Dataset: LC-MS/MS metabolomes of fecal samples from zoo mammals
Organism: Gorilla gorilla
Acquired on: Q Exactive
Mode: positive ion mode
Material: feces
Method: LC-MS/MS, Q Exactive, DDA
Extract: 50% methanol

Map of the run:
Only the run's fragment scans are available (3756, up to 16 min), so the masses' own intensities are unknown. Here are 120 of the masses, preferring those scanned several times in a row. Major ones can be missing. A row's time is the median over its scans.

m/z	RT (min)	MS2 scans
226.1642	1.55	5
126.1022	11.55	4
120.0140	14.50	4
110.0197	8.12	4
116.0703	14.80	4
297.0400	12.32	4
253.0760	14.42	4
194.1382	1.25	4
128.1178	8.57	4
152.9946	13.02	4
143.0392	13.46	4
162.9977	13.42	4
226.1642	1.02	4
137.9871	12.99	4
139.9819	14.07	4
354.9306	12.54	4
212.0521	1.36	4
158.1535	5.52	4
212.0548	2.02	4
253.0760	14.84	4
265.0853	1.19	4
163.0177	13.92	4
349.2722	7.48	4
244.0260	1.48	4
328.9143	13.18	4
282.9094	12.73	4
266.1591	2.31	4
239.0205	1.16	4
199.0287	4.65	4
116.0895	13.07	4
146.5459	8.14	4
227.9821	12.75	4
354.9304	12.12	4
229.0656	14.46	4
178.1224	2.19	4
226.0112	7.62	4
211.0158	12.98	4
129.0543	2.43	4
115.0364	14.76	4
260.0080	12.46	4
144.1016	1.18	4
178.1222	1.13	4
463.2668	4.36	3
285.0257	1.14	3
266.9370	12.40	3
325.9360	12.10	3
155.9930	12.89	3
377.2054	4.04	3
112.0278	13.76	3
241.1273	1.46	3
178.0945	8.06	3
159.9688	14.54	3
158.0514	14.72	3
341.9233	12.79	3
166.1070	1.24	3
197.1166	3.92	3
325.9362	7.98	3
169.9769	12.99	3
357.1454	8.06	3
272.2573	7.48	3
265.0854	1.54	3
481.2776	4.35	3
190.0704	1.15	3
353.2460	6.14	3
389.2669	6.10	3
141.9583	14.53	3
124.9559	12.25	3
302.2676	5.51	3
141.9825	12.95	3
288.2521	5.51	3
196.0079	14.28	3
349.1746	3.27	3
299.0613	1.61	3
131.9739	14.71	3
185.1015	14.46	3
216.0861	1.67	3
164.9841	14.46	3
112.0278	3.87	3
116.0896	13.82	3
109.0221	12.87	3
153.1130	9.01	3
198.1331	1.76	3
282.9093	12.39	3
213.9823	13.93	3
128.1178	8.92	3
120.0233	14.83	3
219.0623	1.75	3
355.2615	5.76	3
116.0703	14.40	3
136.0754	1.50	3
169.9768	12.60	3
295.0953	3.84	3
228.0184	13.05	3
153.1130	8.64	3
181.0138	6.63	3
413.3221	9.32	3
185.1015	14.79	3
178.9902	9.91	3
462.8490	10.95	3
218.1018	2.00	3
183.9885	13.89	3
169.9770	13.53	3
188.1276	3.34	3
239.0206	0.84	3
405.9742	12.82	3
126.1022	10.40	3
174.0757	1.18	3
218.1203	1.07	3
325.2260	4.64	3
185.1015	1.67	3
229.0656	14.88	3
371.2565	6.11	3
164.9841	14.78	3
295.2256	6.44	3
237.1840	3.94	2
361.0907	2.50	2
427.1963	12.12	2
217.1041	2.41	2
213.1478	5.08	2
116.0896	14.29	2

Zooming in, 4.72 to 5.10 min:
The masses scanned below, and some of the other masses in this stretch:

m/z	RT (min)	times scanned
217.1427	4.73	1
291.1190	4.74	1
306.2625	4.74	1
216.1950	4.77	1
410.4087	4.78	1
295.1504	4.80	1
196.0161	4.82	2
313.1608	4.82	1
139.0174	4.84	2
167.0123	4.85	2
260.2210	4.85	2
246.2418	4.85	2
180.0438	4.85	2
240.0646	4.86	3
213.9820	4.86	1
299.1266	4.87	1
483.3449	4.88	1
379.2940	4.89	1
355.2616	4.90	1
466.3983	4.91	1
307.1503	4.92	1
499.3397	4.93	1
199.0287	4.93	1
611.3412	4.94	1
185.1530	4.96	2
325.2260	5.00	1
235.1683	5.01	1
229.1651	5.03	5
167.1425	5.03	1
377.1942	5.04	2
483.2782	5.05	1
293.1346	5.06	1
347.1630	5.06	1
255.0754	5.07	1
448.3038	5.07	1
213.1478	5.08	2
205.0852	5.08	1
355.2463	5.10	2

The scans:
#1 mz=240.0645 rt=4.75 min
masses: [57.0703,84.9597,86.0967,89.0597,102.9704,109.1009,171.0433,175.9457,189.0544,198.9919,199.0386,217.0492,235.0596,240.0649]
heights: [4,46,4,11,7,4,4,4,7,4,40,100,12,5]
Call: Probably not a sample metabolite as such: calcium adduct ion, CaC8H14N3O3+.

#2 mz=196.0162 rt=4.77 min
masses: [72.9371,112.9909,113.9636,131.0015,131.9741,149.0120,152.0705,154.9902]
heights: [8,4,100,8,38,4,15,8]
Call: Probably not a sample metabolite as such: iron adduct ion, FeC6H10N3O+.

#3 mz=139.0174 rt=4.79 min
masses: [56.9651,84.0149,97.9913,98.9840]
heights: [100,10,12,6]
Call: Probably not a sample metabolite as such: calcium adduct ion, CaC4H7N2O+.

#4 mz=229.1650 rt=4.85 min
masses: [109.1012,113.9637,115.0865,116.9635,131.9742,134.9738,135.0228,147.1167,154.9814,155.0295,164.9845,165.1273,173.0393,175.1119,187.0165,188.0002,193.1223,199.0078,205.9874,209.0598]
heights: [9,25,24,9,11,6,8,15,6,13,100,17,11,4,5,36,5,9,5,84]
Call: Ion formula C10H21N4O2+; adduct and structure open. A better scan would help confirm this. Some main peaks are unassigned, so the spectrum may be mixed.

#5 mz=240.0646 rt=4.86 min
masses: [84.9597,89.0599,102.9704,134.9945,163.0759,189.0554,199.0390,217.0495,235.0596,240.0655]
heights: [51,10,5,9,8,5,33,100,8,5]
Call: Probably not a sample metabolite as such: calcium adduct ion, CaC8H14N3O3+.

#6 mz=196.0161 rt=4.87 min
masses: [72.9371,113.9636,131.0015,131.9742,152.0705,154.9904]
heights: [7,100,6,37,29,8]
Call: Probably not a sample metabolite as such: iron adduct ion, FeC6H10N3O+.

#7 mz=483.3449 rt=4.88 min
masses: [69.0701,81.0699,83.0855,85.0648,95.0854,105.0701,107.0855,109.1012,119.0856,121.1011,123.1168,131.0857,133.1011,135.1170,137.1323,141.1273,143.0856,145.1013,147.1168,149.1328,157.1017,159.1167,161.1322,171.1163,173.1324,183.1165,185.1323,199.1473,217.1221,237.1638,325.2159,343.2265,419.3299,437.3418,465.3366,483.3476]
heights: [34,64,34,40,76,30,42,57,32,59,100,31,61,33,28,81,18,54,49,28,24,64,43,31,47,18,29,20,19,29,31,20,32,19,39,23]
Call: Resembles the [M+H-H2O]+ spectrum of enoxolone (CC1(C(=O)O)CCC2(C)CCC3(C)C(=CC(=O)C4C5(C)CCC(O)C(C)(C)C5CCC43C)C2C1, m/z 453.3363); the precursor differs by +CH2O. That gives C31H47O4+. The link is tentative.

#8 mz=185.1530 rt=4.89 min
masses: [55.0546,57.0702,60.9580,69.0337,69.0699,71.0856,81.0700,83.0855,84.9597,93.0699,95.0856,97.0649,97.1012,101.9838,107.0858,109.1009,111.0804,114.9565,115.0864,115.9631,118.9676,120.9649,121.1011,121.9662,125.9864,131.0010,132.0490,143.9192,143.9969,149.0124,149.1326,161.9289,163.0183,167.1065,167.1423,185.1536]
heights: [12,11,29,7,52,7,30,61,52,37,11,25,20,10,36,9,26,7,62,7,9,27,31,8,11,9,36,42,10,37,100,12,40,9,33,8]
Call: [M+H]+ of C11H20O2; a weak lead is delta-Undecalactone, CCCCCCC1CCCC(=O)O1 or something close to it.
Candidates, with the chance of each:
delta-Undecalactone, CCCCCCC1CCCC(=O)O1 as [M+H]+, p=0.28
11-hydroxyundecanoic acid, O=C(O)CCCCCCCCCCO as [M+H-H2O]+, p=0.06
CCCCCCC1(C)CCC(=O)O1 as [M+H]+, p=0.03
other, p=0.63

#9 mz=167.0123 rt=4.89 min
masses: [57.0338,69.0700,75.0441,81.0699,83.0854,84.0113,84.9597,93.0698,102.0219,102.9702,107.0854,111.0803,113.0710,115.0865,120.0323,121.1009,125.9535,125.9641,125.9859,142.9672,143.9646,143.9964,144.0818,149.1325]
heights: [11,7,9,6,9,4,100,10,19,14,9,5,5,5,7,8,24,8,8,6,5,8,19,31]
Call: Reads as inorganic or metal-containing ion. A better scan would help confirm this.

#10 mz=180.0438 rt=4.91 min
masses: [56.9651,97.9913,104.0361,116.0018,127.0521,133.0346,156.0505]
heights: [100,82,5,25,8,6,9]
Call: Probably not a sample metabolite as such: calcium adduct ion, CaC6H10N3O+.

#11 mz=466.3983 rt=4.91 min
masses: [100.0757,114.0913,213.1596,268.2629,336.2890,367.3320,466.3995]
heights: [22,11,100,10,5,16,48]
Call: Ranked ion formulas (unconfirmed): C27H52N3O3+ 0.88. Top candidate: [M+H]+ of C27H51N3O3. Small ions: 114.0913 C6H12NO+, 100.0757 C5H10NO+.

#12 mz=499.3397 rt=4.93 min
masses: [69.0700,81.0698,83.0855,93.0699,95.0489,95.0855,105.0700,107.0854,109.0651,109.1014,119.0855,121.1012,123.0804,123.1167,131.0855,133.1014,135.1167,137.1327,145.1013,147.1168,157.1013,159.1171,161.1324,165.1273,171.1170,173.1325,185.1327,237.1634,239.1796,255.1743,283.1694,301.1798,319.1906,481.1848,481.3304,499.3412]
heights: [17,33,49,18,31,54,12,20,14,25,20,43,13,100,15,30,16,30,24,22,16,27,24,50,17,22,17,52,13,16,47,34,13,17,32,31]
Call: Ion formula C31H47O5+; adduct and structure open. Likely class: Prenol lipids.

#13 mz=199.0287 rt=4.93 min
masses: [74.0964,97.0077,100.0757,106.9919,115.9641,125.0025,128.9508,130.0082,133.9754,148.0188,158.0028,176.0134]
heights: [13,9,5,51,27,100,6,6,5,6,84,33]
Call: Reads as inorganic or metal-containing ion. A better scan would help confirm this.

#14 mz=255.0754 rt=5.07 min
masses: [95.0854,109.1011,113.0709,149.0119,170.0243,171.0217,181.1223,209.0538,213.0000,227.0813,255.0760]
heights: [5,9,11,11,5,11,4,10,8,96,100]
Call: Ion formula probably C14H11N2O3+.

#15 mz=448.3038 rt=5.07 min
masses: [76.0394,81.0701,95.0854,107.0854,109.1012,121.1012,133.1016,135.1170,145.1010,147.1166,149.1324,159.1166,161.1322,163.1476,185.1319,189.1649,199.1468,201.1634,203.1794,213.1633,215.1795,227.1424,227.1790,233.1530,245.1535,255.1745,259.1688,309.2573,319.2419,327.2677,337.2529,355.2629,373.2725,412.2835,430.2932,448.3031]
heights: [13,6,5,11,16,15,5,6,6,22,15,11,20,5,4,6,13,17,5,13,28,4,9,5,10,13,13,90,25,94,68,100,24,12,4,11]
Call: Ion formula C26H42NO5+; adduct and structure open. Likely class: Steroids and steroid derivatives.

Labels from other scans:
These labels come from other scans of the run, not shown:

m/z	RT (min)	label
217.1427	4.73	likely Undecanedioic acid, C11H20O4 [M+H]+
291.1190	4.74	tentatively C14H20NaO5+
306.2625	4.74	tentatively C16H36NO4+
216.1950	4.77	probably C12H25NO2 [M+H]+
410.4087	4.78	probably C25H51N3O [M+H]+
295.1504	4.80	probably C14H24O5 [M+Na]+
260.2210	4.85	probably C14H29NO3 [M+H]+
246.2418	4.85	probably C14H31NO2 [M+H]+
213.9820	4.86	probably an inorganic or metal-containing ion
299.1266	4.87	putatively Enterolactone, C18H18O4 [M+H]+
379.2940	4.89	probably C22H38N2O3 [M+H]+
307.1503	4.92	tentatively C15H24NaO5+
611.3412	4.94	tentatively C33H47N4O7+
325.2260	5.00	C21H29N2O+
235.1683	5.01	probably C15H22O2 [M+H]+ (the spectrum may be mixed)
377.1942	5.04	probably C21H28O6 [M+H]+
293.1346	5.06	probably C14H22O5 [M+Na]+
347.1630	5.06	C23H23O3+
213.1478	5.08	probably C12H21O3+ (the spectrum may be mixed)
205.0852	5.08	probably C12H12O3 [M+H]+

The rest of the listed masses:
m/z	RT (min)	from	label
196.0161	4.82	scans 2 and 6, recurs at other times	probably an iron adduct ion (perhaps background, or a peak's tail)
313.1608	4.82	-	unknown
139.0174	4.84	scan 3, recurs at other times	probably a calcium adduct ion (perhaps background, or a peak's tail)
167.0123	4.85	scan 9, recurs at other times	probably an inorganic or metal-containing ion (perhaps background, or a peak's tail)
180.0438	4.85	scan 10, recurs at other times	probably a calcium adduct ion (perhaps background, or a peak's tail)
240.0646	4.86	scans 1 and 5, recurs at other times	probably a calcium adduct ion (perhaps background, or a peak's tail)
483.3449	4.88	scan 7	C31H47O4+
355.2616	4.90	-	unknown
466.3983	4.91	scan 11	unknown
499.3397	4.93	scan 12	C31H47O5+
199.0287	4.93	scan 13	probably an inorganic or metal-containing ion
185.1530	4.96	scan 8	tentatively delta-Undecalactone or an isomer, C11H20O2 [M+H]+
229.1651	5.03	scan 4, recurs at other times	probably C10H21N4O2+ (the spectrum may be mixed) (perhaps background, or a peak's tail)
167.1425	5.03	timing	probably [M+H-H2O]+ of the molecule that gives 185.1530 (tentatively delta-Undecalactone or an isomer)
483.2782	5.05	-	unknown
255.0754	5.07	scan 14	tentatively C14H11N2O3+
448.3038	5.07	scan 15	C26H42NO5+
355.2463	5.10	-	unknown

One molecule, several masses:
- At 4.96 min, 2 masses probably come from one molecule, tentatively delta-Undecalactone or an isomer (C11H20O2): 185.1530 [M+H]+ and 167.1425 [M+H-H2O]+.